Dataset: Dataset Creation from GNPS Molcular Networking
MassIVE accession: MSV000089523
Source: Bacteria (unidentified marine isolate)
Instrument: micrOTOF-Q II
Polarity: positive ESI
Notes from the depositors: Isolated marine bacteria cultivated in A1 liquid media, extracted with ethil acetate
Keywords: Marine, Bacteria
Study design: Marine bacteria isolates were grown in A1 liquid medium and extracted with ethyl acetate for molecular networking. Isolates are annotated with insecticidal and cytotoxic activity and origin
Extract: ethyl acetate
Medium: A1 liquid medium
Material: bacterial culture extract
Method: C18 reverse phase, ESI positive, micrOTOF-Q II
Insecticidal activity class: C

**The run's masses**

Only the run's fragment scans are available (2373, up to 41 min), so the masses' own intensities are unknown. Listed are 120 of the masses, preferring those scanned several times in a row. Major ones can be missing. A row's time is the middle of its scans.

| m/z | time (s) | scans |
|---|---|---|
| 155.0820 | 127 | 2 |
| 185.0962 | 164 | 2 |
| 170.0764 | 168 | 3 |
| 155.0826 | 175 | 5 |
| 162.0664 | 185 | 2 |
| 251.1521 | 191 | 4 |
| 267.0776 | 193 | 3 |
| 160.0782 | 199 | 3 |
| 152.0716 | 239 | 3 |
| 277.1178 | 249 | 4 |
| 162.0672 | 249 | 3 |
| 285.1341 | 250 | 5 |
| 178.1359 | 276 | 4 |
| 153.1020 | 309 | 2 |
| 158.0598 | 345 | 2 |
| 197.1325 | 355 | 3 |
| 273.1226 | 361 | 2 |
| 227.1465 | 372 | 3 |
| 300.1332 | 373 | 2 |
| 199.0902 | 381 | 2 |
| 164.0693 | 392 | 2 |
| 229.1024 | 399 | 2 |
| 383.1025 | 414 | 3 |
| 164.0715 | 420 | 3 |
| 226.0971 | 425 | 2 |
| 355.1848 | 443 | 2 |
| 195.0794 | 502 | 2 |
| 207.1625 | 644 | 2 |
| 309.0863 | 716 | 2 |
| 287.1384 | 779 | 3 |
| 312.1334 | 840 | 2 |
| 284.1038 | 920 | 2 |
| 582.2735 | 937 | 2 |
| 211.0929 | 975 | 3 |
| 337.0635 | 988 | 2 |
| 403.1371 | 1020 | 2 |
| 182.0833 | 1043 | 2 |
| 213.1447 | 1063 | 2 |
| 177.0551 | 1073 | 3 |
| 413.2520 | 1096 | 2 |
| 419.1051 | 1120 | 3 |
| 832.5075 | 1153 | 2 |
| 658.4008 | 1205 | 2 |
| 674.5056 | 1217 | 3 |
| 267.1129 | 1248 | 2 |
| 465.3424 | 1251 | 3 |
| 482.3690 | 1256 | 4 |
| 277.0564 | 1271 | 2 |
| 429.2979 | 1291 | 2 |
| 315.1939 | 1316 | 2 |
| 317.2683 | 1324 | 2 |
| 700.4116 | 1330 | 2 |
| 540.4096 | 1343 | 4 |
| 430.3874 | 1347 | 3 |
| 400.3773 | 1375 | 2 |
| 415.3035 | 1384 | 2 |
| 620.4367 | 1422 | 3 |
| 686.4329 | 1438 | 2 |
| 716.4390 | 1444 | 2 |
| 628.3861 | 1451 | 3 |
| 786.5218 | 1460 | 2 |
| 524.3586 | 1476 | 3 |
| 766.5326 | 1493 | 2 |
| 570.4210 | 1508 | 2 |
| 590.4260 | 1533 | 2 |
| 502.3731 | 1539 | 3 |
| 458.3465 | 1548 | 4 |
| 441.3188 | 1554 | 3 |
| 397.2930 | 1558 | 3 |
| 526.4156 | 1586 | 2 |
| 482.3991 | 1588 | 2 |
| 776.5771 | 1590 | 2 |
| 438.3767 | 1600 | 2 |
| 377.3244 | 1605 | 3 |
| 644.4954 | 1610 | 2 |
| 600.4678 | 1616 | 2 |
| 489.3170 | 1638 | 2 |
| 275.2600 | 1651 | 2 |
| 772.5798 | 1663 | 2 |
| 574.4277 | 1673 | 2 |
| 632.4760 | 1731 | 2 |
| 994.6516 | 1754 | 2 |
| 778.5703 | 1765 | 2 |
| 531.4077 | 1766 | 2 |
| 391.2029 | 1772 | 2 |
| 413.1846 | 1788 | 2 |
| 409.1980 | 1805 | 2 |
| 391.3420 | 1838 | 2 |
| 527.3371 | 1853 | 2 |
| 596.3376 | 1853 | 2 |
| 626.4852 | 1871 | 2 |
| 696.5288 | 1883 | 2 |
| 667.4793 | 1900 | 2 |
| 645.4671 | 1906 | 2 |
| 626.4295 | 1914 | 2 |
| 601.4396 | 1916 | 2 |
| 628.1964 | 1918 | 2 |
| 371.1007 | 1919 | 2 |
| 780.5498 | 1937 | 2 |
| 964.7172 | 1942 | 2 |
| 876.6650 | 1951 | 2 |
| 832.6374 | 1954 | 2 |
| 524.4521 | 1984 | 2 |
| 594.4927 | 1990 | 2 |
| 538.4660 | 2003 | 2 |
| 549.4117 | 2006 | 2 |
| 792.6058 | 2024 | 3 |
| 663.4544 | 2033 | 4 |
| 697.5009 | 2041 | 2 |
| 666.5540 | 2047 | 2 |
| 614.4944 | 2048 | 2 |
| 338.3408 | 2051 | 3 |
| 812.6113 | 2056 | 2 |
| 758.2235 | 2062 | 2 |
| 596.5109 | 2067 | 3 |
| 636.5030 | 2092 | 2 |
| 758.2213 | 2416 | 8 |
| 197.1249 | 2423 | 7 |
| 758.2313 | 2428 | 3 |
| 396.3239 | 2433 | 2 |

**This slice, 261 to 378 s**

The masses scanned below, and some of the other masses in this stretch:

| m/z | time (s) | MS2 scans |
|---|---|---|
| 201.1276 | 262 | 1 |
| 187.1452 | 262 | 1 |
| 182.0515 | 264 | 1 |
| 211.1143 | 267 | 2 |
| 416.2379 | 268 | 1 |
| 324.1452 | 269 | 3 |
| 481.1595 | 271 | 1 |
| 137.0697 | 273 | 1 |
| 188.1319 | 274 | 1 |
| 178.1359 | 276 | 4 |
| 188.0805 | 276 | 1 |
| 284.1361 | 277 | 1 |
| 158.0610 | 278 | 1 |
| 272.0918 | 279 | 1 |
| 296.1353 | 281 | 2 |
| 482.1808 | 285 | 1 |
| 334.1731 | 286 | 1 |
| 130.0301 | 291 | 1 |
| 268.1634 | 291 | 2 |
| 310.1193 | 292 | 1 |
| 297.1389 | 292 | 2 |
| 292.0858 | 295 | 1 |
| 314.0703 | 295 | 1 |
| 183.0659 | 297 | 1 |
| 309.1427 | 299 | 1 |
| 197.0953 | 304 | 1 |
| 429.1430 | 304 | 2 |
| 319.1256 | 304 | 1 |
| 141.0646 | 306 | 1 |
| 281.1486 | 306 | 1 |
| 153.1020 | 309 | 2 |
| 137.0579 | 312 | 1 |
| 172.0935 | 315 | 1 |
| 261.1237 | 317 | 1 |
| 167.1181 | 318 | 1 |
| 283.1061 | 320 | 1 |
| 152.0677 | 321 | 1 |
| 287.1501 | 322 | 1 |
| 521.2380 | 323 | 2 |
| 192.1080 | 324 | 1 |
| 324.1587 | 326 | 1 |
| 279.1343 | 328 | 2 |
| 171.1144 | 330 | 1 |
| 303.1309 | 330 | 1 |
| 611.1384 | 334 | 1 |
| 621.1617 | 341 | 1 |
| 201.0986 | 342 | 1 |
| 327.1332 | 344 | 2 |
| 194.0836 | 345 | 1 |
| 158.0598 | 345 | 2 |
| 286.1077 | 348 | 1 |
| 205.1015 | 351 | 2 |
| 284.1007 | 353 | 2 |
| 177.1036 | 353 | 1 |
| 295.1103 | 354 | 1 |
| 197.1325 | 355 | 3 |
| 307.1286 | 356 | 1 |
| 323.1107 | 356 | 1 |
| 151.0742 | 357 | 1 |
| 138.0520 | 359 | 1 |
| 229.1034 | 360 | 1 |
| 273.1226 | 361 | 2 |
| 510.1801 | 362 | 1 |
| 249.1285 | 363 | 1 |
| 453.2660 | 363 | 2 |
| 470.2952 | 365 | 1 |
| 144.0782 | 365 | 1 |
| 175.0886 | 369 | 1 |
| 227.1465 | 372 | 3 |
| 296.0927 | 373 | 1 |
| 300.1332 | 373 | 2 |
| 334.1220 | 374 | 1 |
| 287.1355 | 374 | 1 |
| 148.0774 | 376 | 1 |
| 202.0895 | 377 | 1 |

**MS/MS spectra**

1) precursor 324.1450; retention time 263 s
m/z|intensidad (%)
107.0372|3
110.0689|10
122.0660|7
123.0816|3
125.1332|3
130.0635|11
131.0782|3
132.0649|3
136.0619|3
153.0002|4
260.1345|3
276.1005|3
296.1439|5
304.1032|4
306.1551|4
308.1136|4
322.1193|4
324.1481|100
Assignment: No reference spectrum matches. Formula: undetermined. Fragments with one fitting formula: 125.1332 C9H17+, 123.0816 C8H11O+.

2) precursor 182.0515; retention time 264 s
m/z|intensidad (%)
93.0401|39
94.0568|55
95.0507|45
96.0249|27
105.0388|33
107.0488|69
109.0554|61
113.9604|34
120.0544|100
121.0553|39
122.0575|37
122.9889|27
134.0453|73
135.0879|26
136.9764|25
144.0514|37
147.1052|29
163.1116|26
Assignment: Tentative composition C6H8N5S+. A better scan would help confirm this. Some main peaks are unassigned, so the spectrum may be mixed.

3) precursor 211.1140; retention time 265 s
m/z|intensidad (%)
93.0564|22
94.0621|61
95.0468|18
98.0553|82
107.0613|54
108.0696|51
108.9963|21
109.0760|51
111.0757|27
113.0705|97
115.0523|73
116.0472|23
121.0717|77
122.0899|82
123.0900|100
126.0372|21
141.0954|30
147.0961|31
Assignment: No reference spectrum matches. Formula: undetermined. Precursor loses CH2O2 + H2O to 147.0961.

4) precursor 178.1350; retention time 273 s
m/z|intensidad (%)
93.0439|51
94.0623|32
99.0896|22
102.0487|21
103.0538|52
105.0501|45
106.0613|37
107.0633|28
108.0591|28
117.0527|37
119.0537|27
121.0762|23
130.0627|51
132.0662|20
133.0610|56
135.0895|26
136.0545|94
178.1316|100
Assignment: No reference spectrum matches. Formula: undetermined.

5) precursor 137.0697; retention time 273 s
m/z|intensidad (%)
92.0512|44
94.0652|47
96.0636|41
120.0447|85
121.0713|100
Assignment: Tentative composition C7H9N2O+. Some main peaks are unassigned, so the spectrum may be mixed.

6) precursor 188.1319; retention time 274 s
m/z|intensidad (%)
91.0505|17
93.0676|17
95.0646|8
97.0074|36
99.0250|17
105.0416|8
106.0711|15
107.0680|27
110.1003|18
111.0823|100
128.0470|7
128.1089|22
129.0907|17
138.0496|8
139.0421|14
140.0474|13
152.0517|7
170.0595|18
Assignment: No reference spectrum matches. Formula: undetermined. Precursor loses C2H4O2 to 128.1089.

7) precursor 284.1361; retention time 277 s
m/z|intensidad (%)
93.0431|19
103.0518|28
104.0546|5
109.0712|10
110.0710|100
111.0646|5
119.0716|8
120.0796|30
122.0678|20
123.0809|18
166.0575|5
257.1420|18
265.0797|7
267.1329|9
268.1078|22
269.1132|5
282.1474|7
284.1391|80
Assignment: Tentative composition C14H19N3NaO2+. Confidence 0.63.
Assigned peaks: 109.0712 = C4H10N2Na+; 110.0710 = C5H8N3+; 122.0678 = C4H9N3Na+; 123.0809 = C8H11O+; 166.0575 = C5H9N3NaO2+

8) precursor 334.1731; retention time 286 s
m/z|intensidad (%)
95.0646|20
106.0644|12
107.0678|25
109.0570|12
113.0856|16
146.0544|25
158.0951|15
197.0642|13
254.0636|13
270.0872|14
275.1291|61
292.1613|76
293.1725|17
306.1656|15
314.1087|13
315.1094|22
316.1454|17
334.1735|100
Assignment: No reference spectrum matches. Formula: undetermined. Precursor loses C2H2O to 292.1613.

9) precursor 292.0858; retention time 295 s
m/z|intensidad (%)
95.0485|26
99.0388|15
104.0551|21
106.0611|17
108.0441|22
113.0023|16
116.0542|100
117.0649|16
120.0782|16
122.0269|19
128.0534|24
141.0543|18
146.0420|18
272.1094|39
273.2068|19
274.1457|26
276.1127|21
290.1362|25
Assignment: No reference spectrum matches. Formula: undetermined. Precursor loses C6H8O6 to 116.0542.

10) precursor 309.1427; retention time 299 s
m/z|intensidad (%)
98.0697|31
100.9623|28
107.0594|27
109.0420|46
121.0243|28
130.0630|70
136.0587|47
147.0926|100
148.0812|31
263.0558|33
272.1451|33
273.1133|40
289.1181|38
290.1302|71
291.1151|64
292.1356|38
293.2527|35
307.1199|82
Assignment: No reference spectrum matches. Formula: undetermined.

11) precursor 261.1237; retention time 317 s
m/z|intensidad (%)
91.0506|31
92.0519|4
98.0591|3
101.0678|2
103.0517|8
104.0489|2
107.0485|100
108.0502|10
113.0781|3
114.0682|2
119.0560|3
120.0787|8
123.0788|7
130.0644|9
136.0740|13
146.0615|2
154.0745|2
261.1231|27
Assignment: [M+H]+ of C14H16N2O3: cyclo(tyrosyl-prolyl), O=C1NC(Cc2ccc(O)cc2)C(=O)N2CCCC12, or an isomer much like it. Confidence 0.96. Class: Carboxylic acids and derivatives.
Assigned peaks: 91.0506 = C2H7N2O2+; 107.0485 = C7H7O+; 120.0787 = C8H10N+; 123.0788 = C8H11O+; 130.0644 = C9H8N+; 136.0740 = C8H10NO+; 261.1231 = C14H17N2O3+ (precursor)

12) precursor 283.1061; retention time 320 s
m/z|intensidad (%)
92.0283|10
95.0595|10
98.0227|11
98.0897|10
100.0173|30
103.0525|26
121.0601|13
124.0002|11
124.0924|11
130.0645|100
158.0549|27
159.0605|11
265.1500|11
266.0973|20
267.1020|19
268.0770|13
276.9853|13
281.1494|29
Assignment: Elutes with scan 11, and the two masses fit one molecule, C14H16N2O3, as [M+H]+ there and [M+Na]+ here. [M+Na]+ of C14H16N2O3: cyclo(tyrosyl-prolyl), O=C1NC(Cc2ccc(O)cc2)C(=O)N2CCCC12, or an isomer much like it. Confidence 0.93. Class: Carboxylic acids and derivatives. Another ion of the same compound would help confirm this.
Assigned peaks: 95.0595 = C5H7N2+; 98.0227 = C4H4NO2+; 124.0002 = C3H3NNaO3+; 130.0645 = C9H8N+

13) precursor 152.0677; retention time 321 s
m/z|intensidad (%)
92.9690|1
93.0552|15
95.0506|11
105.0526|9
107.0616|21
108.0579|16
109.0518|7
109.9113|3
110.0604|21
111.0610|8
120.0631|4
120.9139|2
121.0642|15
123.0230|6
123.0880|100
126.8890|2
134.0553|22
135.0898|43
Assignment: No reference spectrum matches. Formula: undetermined. Precursor loses H2O to 134.0553. Fragments with one fitting formula: 105.0526 C4H9O3+.

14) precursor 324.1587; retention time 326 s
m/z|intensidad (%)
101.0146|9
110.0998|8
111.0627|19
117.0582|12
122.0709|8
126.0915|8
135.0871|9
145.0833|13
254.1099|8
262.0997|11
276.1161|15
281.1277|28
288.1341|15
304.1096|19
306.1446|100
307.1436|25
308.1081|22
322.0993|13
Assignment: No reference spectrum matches. Formula: undetermined. Precursor loses H2O to 306.1446, 2 H2O to 288.1341.

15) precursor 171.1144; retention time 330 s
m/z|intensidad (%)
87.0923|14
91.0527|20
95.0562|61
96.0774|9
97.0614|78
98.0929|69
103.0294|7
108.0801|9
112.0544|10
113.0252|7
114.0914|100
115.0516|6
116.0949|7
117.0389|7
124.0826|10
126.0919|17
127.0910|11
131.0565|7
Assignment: Tentative composition C8H15N2O2+. Some main peaks are unassigned, so the spectrum may be mixed.

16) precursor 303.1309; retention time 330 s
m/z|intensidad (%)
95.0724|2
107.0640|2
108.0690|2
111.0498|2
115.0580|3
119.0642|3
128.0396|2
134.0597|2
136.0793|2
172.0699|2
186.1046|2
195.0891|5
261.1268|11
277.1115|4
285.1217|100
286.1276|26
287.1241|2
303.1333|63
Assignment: Tentative composition C16H19N2O4+. A better scan would help confirm this. Confidence 0.64.
Assigned peaks: 195.0891 = C13H11N2+; 285.1217 = C16H17N2O3+; 303.1333 = C16H19N2O4+ (precursor)

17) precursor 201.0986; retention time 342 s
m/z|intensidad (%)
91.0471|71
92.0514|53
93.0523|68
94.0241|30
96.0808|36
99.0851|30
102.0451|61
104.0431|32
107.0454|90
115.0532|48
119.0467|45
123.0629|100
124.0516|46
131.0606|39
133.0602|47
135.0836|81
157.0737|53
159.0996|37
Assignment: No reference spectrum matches. Formula: undetermined. Fragments with one fitting formula: 96.0808 C6H10N+, 93.0523 C3H9O3+.

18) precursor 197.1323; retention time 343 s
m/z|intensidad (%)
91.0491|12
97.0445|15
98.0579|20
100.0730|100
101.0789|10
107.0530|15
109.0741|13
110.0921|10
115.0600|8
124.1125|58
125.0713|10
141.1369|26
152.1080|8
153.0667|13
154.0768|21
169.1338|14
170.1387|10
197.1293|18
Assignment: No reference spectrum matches. Formula: undetermined.

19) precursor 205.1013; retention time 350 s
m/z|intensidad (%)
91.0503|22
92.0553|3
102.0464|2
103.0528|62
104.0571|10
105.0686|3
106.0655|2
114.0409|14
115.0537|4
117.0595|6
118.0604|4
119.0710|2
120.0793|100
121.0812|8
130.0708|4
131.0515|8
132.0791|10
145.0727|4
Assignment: Possibly a dimer of the ion at 103.0528. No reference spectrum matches. Ranked ion formulas (unconfirmed): C8H17N2O2S+, score 0.23.

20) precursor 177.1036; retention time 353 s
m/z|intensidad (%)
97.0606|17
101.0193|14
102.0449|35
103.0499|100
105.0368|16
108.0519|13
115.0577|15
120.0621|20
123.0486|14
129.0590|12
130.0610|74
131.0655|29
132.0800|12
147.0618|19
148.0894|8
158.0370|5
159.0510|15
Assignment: Tentative composition C10H13N2O+. A better scan would help confirm this. Some main peaks are unassigned, so the spectrum may be mixed.

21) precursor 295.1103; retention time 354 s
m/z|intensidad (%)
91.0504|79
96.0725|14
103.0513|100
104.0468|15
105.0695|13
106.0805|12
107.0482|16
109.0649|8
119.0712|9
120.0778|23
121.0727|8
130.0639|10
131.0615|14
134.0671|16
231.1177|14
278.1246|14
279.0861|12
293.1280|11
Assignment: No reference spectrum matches. Ranked ion formulas (unconfirmed): C14H19N2O3S+, score 0.19.

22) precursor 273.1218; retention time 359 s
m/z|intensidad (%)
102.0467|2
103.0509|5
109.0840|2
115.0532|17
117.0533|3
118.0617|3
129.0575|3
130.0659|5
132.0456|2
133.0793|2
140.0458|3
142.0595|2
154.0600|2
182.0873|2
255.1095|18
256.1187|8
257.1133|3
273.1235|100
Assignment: Tentative composition C15H17N2O3+. A better scan would help confirm this. Confidence 0.58.
Assigned peaks: 103.0509 = C3H7N2O2+; 115.0532 = C9H7+; 117.0533 = C5H9O3+; 130.0659 = C9H8N+; 132.0456 = C8H6NO+; 255.1095 = C15H15N2O2+; 273.1235 = C15H17N2O3+ (precursor)

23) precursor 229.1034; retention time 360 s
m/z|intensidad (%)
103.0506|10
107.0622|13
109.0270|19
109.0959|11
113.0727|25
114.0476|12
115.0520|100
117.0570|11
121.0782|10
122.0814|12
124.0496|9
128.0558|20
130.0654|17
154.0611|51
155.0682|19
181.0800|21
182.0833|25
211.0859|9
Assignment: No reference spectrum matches. Formula: undetermined.

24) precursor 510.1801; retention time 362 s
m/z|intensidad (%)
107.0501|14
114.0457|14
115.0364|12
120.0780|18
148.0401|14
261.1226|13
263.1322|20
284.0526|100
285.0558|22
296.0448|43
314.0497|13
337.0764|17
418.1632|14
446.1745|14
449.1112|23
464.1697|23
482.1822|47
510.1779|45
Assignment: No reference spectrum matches. Ranked ion formulas (unconfirmed): C20H32NO14+, score 0.20. Precursor loses CO to 482.1822, CH2O2 to 464.1697.

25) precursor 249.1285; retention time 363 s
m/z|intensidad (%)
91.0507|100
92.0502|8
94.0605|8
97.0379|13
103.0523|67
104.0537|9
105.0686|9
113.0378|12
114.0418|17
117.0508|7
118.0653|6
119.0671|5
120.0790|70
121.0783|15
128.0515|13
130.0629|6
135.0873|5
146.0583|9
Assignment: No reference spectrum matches. Ranked ion formulas (unconfirmed): C10H21N2O3S+, score 0.11.

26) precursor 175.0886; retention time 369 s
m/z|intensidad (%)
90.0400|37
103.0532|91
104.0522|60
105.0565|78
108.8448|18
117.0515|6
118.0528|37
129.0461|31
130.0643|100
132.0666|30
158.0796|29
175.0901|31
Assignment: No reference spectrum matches. Ranked ion formulas (unconfirmed): C10H11N2O+, score 0.37. Precursor loses C2H6O to 129.0461.

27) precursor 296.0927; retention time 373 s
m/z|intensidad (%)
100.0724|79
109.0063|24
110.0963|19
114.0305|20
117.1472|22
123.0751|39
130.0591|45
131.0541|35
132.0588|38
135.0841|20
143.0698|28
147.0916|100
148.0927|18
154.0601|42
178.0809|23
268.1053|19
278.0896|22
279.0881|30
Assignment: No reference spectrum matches. Formula: undetermined.

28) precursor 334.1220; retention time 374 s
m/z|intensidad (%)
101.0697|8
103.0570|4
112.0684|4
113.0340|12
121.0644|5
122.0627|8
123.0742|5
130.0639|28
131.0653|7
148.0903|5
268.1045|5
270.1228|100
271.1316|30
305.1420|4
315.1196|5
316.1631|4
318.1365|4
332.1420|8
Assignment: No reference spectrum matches. Ranked ion formulas (unconfirmed): C16H20N3O3S+, score 0.52. If right, neutral C16H19N3O3S, [M+H]+. Assuming C16H20N3O3S+: fragment formulas: 268.1045 C15H14N3O2+, 148.0903 C5H14N3S+, 130.0639 C9H8N+, 123.0742 C3H11N2O3+, 122.0627 C4H12NOS+, 121.0644 C8H9O+, 113.0340 C4H5N2O2+, 101.0697 C4H9N2O+.

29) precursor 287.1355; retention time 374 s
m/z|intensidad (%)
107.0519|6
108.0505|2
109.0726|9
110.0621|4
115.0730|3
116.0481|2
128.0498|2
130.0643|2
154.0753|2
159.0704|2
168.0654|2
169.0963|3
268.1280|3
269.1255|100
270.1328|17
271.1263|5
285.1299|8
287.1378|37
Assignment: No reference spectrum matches. Ranked ion formulas (unconfirmed): C11H19N4O5+, score 0.22. Precursor loses H2O to 269.1255.

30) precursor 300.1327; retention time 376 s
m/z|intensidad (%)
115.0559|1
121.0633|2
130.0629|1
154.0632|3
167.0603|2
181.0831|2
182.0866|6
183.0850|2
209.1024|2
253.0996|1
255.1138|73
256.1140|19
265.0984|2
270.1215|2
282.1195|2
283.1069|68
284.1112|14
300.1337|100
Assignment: Likely formula C16H17N3O3 ([M+H]+, ion C16H18N3O3+). Confidence 0.97.
Assigned peaks: 255.1138 = C15H15N2O2+; 283.1069 = C16H15N2O3+; 300.1337 = C16H18N3O3+ (precursor)

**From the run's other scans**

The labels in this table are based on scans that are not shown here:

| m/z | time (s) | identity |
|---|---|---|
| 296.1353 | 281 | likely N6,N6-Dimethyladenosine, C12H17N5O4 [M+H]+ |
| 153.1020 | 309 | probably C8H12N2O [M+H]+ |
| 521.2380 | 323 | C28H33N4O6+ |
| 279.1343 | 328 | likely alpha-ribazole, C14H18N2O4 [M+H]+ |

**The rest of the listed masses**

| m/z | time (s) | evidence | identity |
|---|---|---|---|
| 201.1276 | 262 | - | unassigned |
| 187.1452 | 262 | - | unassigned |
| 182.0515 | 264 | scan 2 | tentatively C6H8N5S+ (the spectrum may be mixed) |
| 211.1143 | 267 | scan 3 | unassigned |
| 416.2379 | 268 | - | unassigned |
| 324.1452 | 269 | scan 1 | unassigned |
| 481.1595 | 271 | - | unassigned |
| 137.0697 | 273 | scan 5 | tentatively C7H9N2O+ (the spectrum may be mixed) |
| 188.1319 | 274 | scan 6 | unassigned |
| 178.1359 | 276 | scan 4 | unassigned |
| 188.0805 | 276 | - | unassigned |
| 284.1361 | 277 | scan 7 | tentatively C14H19N3NaO2+ |
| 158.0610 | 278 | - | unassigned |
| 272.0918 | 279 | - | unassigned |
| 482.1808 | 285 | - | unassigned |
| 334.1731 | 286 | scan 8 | unassigned |
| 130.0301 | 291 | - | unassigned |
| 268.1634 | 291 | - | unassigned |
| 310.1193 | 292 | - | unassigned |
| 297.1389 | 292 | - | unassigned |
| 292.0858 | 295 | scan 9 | unassigned |
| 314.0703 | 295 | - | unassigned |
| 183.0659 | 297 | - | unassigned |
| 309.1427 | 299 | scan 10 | unassigned |
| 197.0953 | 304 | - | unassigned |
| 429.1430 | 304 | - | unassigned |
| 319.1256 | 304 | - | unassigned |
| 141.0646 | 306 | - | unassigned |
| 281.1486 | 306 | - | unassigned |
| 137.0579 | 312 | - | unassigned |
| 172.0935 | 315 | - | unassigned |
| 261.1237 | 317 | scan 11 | cyclo(tyrosyl-prolyl) or an isomer, C14H16N2O3 [M+H]+ |
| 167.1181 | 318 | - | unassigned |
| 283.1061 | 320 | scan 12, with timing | probably [M+Na]+ of the molecule that gives 261.1237 (cyclo(tyrosyl-prolyl) or an isomer) |
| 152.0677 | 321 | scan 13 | unassigned |
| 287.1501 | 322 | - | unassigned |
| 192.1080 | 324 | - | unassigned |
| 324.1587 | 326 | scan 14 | unassigned |
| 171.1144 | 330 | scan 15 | tentatively C8H15N2O2+ (the spectrum may be mixed) |
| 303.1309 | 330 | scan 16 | tentatively C16H19N2O4+ |
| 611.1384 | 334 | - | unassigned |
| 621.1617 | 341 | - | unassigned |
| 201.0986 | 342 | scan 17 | unassigned |
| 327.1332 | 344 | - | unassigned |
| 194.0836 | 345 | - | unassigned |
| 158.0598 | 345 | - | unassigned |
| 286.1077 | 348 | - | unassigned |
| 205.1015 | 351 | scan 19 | unassigned |
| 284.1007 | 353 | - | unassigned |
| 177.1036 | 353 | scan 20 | tentatively C10H13N2O+ (the spectrum may be mixed) |
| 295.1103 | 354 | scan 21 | unassigned |
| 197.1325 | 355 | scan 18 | unassigned |
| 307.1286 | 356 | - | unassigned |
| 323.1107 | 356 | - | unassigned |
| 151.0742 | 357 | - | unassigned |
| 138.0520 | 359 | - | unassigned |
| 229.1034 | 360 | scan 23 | unassigned |
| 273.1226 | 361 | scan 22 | tentatively C15H17N2O3+ |
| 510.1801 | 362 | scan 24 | unassigned |
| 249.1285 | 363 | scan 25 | unassigned |
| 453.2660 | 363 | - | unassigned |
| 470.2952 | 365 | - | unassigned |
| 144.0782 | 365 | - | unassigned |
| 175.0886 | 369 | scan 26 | unassigned |
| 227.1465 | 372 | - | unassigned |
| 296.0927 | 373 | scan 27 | unassigned |
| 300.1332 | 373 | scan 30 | probably C16H17N3O3 [M+H]+ |
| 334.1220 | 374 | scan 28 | unassigned |
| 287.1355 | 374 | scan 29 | unassigned |
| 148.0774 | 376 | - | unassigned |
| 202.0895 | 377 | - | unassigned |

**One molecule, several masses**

- At 317 s, 2 masses probably come from one molecule, cyclo(tyrosyl-prolyl) or an isomer (C14H16N2O3): 261.1237 [M+H]+ and 283.1061 [M+Na]+.